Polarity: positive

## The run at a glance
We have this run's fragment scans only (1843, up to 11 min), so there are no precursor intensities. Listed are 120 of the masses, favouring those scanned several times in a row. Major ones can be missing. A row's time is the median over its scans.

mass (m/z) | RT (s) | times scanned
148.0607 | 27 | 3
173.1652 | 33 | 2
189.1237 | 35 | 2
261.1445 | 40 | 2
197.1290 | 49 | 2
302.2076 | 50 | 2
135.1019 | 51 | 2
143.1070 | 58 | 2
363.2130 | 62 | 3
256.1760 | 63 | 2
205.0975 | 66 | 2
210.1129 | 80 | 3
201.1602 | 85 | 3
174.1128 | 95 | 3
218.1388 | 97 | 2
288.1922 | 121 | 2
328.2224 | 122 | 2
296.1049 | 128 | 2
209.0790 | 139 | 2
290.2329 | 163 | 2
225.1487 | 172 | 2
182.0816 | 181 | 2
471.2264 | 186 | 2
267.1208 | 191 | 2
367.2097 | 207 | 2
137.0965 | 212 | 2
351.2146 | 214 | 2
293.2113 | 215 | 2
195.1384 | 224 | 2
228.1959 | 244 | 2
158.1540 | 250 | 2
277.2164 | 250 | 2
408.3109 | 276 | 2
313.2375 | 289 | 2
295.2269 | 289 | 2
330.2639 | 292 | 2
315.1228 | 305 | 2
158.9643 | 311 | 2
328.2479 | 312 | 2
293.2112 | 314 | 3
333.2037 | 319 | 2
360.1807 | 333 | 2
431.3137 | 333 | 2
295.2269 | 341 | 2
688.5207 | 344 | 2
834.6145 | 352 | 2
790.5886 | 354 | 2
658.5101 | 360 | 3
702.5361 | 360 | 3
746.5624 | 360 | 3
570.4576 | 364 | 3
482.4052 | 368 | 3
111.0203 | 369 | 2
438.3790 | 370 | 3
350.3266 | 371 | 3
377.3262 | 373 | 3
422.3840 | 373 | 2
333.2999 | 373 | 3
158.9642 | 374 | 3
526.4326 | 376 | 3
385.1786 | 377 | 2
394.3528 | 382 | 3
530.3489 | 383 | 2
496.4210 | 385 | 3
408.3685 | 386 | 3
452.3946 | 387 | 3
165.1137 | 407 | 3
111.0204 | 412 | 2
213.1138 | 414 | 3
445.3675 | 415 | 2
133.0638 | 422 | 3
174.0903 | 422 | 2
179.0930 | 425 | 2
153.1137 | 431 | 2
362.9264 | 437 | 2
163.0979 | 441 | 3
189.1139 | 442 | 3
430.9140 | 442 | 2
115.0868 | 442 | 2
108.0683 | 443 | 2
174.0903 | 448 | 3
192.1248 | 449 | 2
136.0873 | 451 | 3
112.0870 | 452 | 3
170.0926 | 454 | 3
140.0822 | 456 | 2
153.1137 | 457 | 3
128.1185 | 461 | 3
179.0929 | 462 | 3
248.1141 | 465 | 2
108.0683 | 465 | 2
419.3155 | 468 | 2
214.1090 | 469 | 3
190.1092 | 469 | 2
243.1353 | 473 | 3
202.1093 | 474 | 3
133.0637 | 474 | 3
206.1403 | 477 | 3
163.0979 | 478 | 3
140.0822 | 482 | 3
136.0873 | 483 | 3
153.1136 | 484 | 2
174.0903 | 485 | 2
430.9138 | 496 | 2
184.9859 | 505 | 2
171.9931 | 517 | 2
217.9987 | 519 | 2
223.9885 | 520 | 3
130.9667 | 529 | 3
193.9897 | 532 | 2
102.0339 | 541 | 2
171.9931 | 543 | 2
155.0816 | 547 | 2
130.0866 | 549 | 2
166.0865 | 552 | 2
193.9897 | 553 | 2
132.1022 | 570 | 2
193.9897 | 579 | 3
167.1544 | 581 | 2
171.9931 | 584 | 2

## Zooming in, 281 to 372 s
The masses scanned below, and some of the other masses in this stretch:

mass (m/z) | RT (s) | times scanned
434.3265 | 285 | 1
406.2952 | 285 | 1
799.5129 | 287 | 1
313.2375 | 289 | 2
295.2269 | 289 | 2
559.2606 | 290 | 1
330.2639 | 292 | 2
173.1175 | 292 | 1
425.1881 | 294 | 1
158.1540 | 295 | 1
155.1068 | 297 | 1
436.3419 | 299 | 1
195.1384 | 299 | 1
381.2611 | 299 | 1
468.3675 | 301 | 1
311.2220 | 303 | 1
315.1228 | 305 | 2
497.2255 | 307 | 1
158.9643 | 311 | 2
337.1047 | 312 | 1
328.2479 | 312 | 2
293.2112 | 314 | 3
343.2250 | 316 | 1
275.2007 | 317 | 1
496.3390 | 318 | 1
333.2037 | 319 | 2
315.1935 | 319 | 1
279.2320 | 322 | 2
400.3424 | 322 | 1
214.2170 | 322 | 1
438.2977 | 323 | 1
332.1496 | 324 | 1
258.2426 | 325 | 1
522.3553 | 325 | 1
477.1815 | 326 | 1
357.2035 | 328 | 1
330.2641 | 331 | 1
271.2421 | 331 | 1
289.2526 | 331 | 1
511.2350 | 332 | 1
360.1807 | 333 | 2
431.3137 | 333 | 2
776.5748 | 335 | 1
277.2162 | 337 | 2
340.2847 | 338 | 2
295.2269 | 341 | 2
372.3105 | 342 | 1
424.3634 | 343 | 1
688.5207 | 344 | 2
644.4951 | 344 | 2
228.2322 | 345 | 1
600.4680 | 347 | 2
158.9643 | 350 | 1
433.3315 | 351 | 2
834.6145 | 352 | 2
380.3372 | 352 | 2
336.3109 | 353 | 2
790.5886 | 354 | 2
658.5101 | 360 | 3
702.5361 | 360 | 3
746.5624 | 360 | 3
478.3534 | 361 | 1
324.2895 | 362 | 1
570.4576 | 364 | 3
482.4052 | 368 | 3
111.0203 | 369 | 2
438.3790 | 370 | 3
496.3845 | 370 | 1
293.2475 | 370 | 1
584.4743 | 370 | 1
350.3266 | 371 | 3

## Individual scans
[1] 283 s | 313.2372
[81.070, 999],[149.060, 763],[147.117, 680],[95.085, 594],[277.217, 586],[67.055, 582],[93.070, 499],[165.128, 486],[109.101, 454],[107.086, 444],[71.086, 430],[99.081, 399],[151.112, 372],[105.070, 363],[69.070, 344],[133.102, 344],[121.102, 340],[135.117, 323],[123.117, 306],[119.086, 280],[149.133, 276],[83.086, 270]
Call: Level 3: related to FA 18:3;O, with +H2O (+18.0106 Da). That gives C18H33O4+. Likely change: water added: a hydrated form, or a less dehydrated ion of the same compound. The scaffold is a hypothesis.
Peaks: 67.055 C5H7+; 69.070 C5H9+; 71.086 C5H11+; 81.070 C6H9+; 83.086 C6H11+; 93.070 C7H9+; 95.085 C7H11+; 99.081 C6H11O+; 105.070 C8H9+; 107.086 C8H11+; 109.101 C8H13+; 119.086 C9H11+; 121.102 C9H13+ (C9H20O4 lost); 123.117 C9H15+ (C9H18O4 lost); 133.102 C10H13+; 135.117 C10H15+ (C8H18O4 lost); 147.117 C11H15+; 149.133 C11H17+ (C7H16O4 lost); 151.112 C10H15O+ (C8H18O3 lost); 165.128 C11H17O+ (C7H16O3 lost); 277.217 C18H29O2+ (2 H2O lost)

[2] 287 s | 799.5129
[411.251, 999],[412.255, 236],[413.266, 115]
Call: The ion is C48H72NaO8+. This scan alone may not settle the call. Confidence 0.98.
Peaks: 411.251 C24H36NaO4+; 413.266 C24H38NaO4+

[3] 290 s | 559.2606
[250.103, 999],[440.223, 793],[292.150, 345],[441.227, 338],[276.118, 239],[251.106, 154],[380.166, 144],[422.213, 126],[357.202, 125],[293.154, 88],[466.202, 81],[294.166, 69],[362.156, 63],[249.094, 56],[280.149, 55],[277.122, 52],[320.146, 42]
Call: Likely formula C33H35FN2O5 ([M+H]+, ion C33H36FN2O5+). Confidence 0.98. Class: Pyrroles.
Peaks: 250.103 C17H13FN+; 276.118 C19H15FN+; 292.150 C20H19FN+; 294.166 C20H21FN+; 320.146 C21H19FNO+; 357.202 C26H26F+; 362.156 C23H21FNO2+ (C10H15NO3 lost)

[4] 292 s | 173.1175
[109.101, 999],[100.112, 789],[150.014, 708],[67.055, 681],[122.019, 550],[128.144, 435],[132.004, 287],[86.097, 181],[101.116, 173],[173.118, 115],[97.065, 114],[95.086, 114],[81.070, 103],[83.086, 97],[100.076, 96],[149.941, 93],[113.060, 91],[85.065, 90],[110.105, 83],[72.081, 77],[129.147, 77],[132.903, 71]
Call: Losses from the precursor: CH2O2 + H2O to 109.101. By mass alone: 113.060 C6H9O2+, 109.101 C8H13+, 100.112 C6H14N+, 100.076 C5H10NO+, 97.065 C6H9O+, 95.086 C7H11+, 85.065 C5H9O+, 83.086 C6H11+, 81.070 C6H9+, 67.055 C5H7+.

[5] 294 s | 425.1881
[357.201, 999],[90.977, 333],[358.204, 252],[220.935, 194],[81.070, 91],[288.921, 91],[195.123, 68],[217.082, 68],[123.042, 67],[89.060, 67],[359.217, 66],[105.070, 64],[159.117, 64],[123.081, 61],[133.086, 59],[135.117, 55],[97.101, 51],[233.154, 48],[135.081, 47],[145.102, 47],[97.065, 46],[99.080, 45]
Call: By mass alone: 159.117 C12H15+, 135.117 C10H15+, 133.086 C6H13O3+, 123.081 C8H11O+, 105.070 C8H9+, 97.101 C7H13+, 89.060 C4H9O2+, 81.070 C6H9+.

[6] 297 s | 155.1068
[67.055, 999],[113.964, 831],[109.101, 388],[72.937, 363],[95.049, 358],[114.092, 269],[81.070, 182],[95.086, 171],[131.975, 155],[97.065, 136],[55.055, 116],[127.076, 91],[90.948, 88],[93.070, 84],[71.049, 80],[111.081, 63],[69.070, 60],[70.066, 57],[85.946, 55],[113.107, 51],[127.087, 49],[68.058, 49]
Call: Likely formula C9H14O2 ([M+H]+, ion C9H15O2+). Confidence 0.87.
Peaks: 55.055 C4H7+ (C5H8O2 lost); 67.055 C5H7+ (C4H8O2 lost); 69.070 C5H9+ (C4H6O2 lost); 71.049 C4H7O+ (C5H8O lost); 81.070 C6H9+ (C3H6O2 lost); 93.070 C7H9+ (C2H6O2 lost); 95.049 C6H7O+ (C3H8O lost); 95.086 C7H11+ (C2H4O2 lost); 97.065 C6H9O+ (C3H6O lost); 109.101 C8H13+ (CH2O2 lost); 111.081 C7H11O+ (C2H4O lost); 127.076 C7H11O2+ (C2H4 lost)

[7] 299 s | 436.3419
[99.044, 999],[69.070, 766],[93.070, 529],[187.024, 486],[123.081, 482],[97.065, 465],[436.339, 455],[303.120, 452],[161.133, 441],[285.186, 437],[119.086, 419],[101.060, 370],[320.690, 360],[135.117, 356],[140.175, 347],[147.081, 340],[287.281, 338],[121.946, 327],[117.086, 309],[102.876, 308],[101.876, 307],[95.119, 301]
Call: The ion is C26H46NO4+. Confidence 0.92.
Peaks: 69.070 C5H9+; 93.070 C7H9+; 97.065 C6H9O+; 99.044 C5H7O2+; 101.060 C5H9O2+; 119.086 C9H11+; 123.081 C8H11O+; 135.117 C10H15+; 147.081 C10H11O+; 161.133 C12H17+; 436.339 C26H46NO4+ precursor

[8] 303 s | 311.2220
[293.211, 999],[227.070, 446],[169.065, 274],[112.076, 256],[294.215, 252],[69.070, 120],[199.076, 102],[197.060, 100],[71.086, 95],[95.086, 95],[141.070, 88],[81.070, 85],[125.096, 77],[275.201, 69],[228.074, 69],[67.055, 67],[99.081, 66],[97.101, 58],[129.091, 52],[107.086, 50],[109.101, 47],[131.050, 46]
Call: Ion formula probably C18H31O4+.

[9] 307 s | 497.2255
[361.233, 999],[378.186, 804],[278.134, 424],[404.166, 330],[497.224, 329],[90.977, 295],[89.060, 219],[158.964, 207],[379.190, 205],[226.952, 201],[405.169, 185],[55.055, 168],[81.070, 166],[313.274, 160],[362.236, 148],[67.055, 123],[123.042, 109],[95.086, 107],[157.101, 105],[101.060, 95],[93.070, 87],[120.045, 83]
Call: By mass alone: 157.101 C12H13+, 101.060 C5H9O2+, 95.086 C7H11+, 93.070 C7H9+, 89.060 C4H9O2+, 81.070 C6H9+, 67.055 C5H7+, 55.055 C4H7+. Possible markers: 89.060 (polyethylene glycol unit).

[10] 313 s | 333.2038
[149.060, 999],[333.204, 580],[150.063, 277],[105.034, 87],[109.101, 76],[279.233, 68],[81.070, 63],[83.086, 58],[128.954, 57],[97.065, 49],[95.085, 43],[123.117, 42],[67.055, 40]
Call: The ion is C18H30NaO4+. This ion alone may not settle the call. Confidence 0.95.
Peaks: 67.055 C5H7+; 81.070 C6H9+; 83.086 C6H11+; 95.085 C7H11+; 97.065 C6H9O+; 105.034 C7H5O+; 109.101 C8H13+; 123.117 C9H15+; 149.060 C9H9O2+; 333.204 C18H30NaO4+ precursor

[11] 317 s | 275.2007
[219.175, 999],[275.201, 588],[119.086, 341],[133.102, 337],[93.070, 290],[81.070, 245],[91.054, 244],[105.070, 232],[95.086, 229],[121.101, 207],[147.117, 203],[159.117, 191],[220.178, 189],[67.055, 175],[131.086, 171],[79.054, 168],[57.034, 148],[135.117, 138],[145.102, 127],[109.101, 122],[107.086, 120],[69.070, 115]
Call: The ion is C18H27O2+. Confidence 1.00.
Peaks: 57.034 C3H5O+; 67.055 C5H7+; 69.070 C5H9+; 79.054 C6H7+ (C12H20O2 lost); 81.070 C6H9+ (C12H18O2 lost); 91.054 C7H7+ (C11H20O2 lost); 93.070 C7H9+ (C11H18O2 lost); 95.086 C7H11+ (C11H16O2 lost); 105.070 C8H9+ (C10H18O2 lost); 107.086 C8H11+ (C10H16O2 lost); 109.101 C8H13+ (C10H14O2 lost); 119.086 C9H11+ (C9H16O2 lost); 121.101 C9H13+ (C9H14O2 lost); 131.086 C10H11+ (C8H16O2 lost); 133.102 C10H13+ (C8H14O2 lost); 135.117 C10H15+ (C8H12O2 lost); 145.102 C11H13+ (C7H14O2 lost); 147.117 C11H15+ (C7H12O2 lost); 159.117 C12H15+ (C6H12O2 lost); 219.175 C15H23O+ (C3H4O lost); 275.201 C18H27O2+ precursor

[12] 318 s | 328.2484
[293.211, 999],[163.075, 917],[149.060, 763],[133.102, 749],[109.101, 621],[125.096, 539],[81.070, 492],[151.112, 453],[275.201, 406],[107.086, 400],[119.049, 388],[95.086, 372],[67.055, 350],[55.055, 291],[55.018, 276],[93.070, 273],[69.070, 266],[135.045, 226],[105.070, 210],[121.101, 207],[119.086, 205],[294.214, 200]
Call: The ion is C18H34NO4+. Confidence 1.00.
Peaks: 55.018 C3H3O+; 55.055 C4H7+; 67.055 C5H7+; 69.070 C5H9+; 81.070 C6H9+; 93.070 C7H9+; 95.086 C7H11+; 105.070 C8H9+; 107.086 C8H11+; 109.101 C8H13+; 119.049 C8H7O+; 119.086 C9H11+; 121.101 C9H13+; 125.096 C8H13O+; 133.102 C10H13+; 135.045 C8H7O2+; 149.060 C9H9O2+; 151.112 C10H15O+ (C8H19NO3 lost); 163.075 C10H11O2+; 275.201 C18H27O2+ (2 H2O + NH3 lost); 293.211 C18H29O3+ (H2O + NH3 lost)

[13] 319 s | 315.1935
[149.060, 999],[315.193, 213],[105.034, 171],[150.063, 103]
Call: The ion is C18H28NaO3+. This ion alone may not settle the call. Confidence 0.97.
Peaks: 105.034 C7H5O+; 149.060 C9H9O2+ (C9H19NaO lost); 315.193 C18H28NaO3+ precursor

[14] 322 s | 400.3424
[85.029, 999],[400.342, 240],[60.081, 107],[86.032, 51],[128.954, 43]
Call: The ion is C23H46NO4+. Confidence 1.00. Class: Fatty Acyls.
Peaks: 60.081 C3H10N+; 85.029 C4H5O2+; 400.342 C23H46NO4+ precursor

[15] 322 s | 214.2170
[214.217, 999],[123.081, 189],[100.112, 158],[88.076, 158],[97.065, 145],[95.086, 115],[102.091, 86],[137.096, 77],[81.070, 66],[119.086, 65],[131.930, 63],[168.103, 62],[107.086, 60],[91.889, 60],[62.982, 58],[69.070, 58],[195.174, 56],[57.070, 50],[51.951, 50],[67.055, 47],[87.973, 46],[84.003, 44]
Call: Likely formula C13H27NO ([M+H]+, ion C13H28NO+). This scan alone may not settle the call. Confidence 0.75.
Peaks: 57.070 C4H9+ (C9H19NO lost); 67.055 C5H7+; 69.070 C5H9+ (C8H19NO lost); 81.070 C6H9+; 88.076 C4H10NO+ (C9H18 lost); 95.086 C7H11+; 97.065 C6H9O+; 100.112 C6H14N+ (C7H14O lost); 102.091 C5H12NO+ (C8H16 lost); 107.086 C8H11+; 214.217 C13H28NO+ precursor

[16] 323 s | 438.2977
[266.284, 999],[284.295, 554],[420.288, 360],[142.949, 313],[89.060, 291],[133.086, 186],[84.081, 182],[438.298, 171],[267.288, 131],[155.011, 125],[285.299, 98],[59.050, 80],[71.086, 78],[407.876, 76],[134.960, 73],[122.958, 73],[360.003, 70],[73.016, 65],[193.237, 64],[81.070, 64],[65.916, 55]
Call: [M+H]+ of C21H44NO6P. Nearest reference: LPE O-16:1; the fit is partial. Double-bond position and branching are not determined.
Peaks: 81.070 C6H9+; 84.081 C5H10N+; 155.011 C3H8O5P+; 266.284 C18H36N+ (C3H9O6P lost); 284.295 C18H38NO+ (C3H7O5P lost); 438.298 C21H45NO6P+ precursor

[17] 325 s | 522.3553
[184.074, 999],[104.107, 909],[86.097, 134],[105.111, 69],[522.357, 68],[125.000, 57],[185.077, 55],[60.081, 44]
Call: Fragments are those of a lysophosphatidylcholine. Mass fits LPC 18:1, C26H52NO7P, as [M+H]+.
Peaks: 60.081 C3H10N+; 86.097 C5H12N+; 104.107 C5H14NO+; 125.000 C2H6O4P+; 184.074 C5H15NO4P+; 522.357 C26H53NO7P+ precursor

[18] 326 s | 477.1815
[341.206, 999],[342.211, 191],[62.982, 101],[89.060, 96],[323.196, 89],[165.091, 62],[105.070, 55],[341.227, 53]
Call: By mass alone: 165.091 C10H13O2+, 105.070 C8H9+, 89.060 C4H9O2+.

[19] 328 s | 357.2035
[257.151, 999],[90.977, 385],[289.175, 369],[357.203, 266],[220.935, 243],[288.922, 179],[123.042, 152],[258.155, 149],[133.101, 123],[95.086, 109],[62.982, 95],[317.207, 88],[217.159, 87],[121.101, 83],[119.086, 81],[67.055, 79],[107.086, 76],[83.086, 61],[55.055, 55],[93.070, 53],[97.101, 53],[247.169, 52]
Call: Likely formula C20H30O4 ([M+Na]+, ion C20H30NaO4+). Confidence 0.93.
Structure candidates for C20H30O4 [M+Na]+, most likely first: Crispanone, CC=C(C)C(=O)OC1C=C(C)CCC2(O)C(C(C)C)CC(=O)C12C, p=12%; CC=C(C)C(=O)OC1C=C(C(=O)O)CCC=C(C)CCCC1(C)C, p=12%; Lapidine, CC=C(C)C(=O)OC1CC(C)=CC(=O)C2(C)CCC(O)(C(C)C)C12, p=5%; not listed, p=71%
Peaks: 55.055 C4H7+; 67.055 C5H7+; 83.086 C6H11+; 93.070 C7H9+; 95.086 C7H11+; 97.101 C7H13+; 107.086 C8H11+; 119.086 C9H11+; 121.101 C9H13+; 123.042 C5H8NaO2+; 133.101 C10H13+; 217.159 C15H21O+ (C5H9NaO3 lost); 247.169 C16H23O2+ (C4H7NaO2 lost); 257.151 C15H22NaO2+ (C5H8O2 lost); 357.203 C20H30NaO4+ precursor

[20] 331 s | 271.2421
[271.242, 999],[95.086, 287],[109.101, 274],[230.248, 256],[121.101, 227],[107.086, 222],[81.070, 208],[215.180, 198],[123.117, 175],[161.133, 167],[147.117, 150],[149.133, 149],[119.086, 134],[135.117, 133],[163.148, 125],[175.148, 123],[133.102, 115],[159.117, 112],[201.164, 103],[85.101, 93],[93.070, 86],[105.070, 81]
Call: The ion is C20H31+. Confidence 1.00.
Peaks: 81.070 C6H9+ (C14H22 lost); 85.101 C6H13+ (C14H18 lost); 93.070 C7H9+ (C13H22 lost); 95.086 C7H11+ (C13H20 lost); 105.070 C8H9+ (C12H22 lost); 107.086 C8H11+ (C12H20 lost); 109.101 C8H13+ (C12H18 lost); 119.086 C9H11+ (C11H20 lost); 121.101 C9H13+ (C11H18 lost); 123.117 C9H15+ (C11H16 lost); 133.102 C10H13+ (C10H18 lost); 135.117 C10H15+ (C10H16 lost); 147.117 C11H15+ (C9H16 lost); 149.133 C11H17+ (C9H14 lost); 159.117 C12H15+ (C8H16 lost); 161.133 C12H17+ (C8H14 lost); 163.148 C12H19+ (C8H12 lost); 175.148 C13H19+ (C7H12 lost); 201.164 C15H21+ (C5H10 lost); 215.180 C16H23+ (C4H8 lost); 271.242 C20H31+ precursor

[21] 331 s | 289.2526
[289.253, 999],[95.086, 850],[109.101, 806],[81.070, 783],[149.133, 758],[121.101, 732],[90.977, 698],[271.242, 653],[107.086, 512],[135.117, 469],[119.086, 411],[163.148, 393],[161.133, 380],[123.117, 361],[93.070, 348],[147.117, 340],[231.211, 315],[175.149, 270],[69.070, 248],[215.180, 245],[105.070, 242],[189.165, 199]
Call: The ion is C20H33O+. Confidence 1.00.
Peaks: 69.070 C5H9+; 81.070 C6H9+; 93.070 C7H9+ (C13H24O lost); 95.086 C7H11+ (C13H22O lost); 105.070 C8H9+ (C12H24O lost); 107.086 C8H11+ (C12H22O lost); 109.101 C8H13+ (C12H20O lost); 119.086 C9H11+ (C11H22O lost); 121.101 C9H13+ (C11H20O lost); 123.117 C9H15+ (C11H18O lost); 135.117 C10H15+ (C10H18O lost); 147.117 C11H15+ (C9H18O lost); 149.133 C11H17+ (C9H16O lost); 161.133 C12H17+ (C8H16O lost); 163.148 C12H19+ (C8H14O lost); 175.149 C13H19+ (C7H14O lost); 189.165 C14H21+ (C6H12O lost); 215.180 C16H23+ (C4H10O lost); 231.211 C17H27+ (C3H6O lost); 271.242 C20H31+ (H2O lost); 289.253 C20H33O+ precursor

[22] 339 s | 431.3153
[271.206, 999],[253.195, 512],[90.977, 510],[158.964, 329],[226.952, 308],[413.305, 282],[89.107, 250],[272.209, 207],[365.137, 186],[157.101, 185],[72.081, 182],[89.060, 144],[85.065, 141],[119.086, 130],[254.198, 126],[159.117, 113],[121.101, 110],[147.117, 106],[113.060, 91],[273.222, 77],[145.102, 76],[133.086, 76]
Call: Likely formula C27H42O4 ([M+H]+, ion C27H43O4+). Confidence 0.95. Class: Steroids and steroid derivatives.
Peaks: 85.065 C5H9O+; 113.060 C6H9O2+; 119.086 C9H11+; 121.101 C9H13+; 145.102 C11H13+; 147.117 C11H15+; 157.101 C12H13+; 159.117 C12H15+; 253.195 C19H25+ (C8H18O4 lost); 271.206 C19H27O+ (C8H16O3 lost); 273.222 C19H29O+ (C8H14O3 lost); 413.305 C27H41O3+ (H2O lost)

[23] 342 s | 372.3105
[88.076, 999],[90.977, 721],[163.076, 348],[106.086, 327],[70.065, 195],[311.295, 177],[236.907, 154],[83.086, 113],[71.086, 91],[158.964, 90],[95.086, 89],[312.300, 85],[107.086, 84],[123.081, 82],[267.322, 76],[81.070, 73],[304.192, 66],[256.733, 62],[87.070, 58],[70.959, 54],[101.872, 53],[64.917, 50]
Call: Ion formula probably C21H42NO4+. Confidence 0.74.
Peaks: 70.065 C4H8N+; 71.086 C5H11+; 81.070 C6H9+; 83.086 C6H11+; 88.076 C4H10NO+; 95.086 C7H11+; 106.086 C4H12NO2+; 107.086 C8H11+; 123.081 C8H11O+; 163.076 C10H11O2+; 311.295 C20H39O2+ (CH3NO2 lost)

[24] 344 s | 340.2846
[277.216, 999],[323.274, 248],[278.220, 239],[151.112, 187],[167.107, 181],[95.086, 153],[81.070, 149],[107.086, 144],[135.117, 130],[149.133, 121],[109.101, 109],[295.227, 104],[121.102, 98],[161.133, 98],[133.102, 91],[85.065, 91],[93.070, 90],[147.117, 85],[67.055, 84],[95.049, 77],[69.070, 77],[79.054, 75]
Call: The ion is C20H38NO3+. Confidence 1.00.
Peaks: 67.055 C5H7+; 69.070 C5H9+; 79.054 C6H7+; 81.070 C6H9+; 85.065 C5H9O+; 93.070 C7H9+; 95.049 C6H7O+; 95.086 C7H11+; 107.086 C8H11+; 109.101 C8H13+; 121.102 C9H13+; 133.102 C10H13+; 135.117 C10H15+; 147.117 C11H15+; 149.133 C11H17+ (C9H21NO3 lost); 151.112 C10H15O+ (C10H23NO2 lost); 161.133 C12H17+; 167.107 C10H15O2+ (C10H23NO lost); 277.216 C18H29O2+; 295.227 C18H31O3+ (C2H7N lost)

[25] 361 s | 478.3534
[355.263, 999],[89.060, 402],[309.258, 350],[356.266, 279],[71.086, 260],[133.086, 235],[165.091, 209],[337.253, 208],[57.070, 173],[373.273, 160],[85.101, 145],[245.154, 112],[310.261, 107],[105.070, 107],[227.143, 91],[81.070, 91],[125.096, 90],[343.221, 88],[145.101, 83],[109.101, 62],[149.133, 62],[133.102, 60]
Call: The ion is C28H48NO5+.

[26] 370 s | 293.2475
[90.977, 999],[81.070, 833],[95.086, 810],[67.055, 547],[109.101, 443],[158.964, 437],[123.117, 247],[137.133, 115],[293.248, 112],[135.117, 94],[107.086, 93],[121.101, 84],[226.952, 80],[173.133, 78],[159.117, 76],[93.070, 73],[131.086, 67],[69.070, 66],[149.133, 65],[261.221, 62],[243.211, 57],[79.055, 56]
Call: The ion is C19H33O2+. Confidence 1.00.
Peaks: 67.055 C5H7+; 69.070 C5H9+; 79.055 C6H7+; 81.070 C6H9+; 93.070 C7H9+; 95.086 C7H11+ (C12H22O2 lost); 107.086 C8H11+ (C11H22O2 lost); 109.101 C8H13+ (C11H20O2 lost); 121.101 C9H13+ (C10H20O2 lost); 123.117 C9H15+ (C10H18O2 lost); 131.086 C10H11+; 135.117 C10H15+ (C9H18O2 lost); 137.133 C10H17+ (C9H16O2 lost); 149.133 C11H17+ (C8H16O2 lost); 159.117 C12H15+; 243.211 C18H27+; 261.221 C18H29O+ (CH4O lost); 293.248 C19H33O2+ precursor

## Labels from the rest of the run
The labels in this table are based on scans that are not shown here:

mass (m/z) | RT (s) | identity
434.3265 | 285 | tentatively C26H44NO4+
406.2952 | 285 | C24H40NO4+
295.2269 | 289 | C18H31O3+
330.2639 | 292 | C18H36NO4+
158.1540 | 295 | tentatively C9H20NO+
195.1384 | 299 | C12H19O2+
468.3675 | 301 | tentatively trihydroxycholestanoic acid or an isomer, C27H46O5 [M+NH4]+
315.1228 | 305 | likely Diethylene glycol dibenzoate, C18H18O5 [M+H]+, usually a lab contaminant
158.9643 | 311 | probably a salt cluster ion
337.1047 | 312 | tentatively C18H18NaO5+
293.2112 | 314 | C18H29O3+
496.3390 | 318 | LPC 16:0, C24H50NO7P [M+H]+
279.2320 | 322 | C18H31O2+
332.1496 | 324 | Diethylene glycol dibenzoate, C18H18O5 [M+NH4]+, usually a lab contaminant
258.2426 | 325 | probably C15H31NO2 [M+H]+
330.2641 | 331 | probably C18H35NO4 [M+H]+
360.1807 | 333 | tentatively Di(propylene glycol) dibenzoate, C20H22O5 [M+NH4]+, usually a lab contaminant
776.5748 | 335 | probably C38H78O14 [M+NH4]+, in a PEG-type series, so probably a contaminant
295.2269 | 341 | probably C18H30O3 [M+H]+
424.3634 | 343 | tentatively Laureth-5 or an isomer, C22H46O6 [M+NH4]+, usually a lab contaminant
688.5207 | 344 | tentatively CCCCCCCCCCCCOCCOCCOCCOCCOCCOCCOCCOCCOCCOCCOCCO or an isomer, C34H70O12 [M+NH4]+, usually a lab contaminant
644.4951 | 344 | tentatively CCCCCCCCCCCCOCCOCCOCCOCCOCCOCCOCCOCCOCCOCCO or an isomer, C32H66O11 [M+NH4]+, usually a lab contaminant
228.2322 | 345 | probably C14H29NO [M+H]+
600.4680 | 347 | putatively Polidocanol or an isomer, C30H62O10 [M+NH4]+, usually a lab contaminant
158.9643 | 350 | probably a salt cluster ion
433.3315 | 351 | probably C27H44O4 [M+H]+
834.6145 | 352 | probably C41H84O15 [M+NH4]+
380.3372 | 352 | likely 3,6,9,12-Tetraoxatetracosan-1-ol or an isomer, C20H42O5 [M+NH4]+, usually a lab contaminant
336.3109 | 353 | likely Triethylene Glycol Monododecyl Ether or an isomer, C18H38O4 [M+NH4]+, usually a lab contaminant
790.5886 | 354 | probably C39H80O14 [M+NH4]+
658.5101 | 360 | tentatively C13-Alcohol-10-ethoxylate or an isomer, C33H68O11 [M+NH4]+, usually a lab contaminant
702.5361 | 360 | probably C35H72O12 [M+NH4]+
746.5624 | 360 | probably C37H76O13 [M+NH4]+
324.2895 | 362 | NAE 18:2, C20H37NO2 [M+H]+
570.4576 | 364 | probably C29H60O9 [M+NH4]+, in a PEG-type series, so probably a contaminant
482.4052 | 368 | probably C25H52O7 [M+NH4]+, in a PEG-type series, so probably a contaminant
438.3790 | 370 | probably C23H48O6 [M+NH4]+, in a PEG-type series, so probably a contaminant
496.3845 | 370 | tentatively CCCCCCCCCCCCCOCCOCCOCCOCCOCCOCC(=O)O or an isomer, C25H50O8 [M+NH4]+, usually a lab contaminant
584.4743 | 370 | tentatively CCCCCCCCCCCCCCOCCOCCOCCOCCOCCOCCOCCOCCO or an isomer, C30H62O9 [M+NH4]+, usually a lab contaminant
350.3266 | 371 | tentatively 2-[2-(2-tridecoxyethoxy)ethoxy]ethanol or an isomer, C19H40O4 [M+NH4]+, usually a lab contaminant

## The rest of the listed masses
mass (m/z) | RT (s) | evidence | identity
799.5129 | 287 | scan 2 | probably C48H72NaO8+
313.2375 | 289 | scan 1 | C18H33O4+
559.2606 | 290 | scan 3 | probably C33H35FN2O5 [M+H]+
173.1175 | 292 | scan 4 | no label
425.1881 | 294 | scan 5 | no label
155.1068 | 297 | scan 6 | probably C9H14O2 [M+H]+
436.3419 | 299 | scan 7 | C26H46NO4+
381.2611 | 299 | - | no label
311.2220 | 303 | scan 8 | tentatively C18H31O4+
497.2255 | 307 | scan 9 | no label
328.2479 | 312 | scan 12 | C18H34NO4+
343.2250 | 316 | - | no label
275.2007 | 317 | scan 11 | C18H27O2+
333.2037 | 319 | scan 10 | probably C18H30NaO4+
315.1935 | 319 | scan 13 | probably C18H28NaO3+
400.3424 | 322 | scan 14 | C23H46NO4+
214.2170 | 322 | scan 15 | probably C13H27NO [M+H]+
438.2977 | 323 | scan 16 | tentatively LPE O-16:1 or an isomer, C21H44NO6P [M+H]+
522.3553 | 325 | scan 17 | LPC 18:1, C26H52NO7P [M+H]+
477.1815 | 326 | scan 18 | no label
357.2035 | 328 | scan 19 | probably C20H30O4 [M+Na]+
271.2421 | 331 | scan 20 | C20H31+
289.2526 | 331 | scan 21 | C20H33O+
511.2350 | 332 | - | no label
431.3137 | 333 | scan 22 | probably C27H42O4 [M+H]+
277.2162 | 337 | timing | probably [M+H-H2O]+ of the molecule that gives 295.2269 (C18H30O3)
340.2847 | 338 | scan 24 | C20H38NO3+
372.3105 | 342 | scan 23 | tentatively C21H42NO4+
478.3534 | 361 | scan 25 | probably C28H48NO5+
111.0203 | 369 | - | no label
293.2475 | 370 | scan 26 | C19H33O2+

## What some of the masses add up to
- At 341 s, 2 masses probably come from one molecule, C18H30O3: 295.2269 [M+H]+ and 277.2162 [M+H-H2O]+.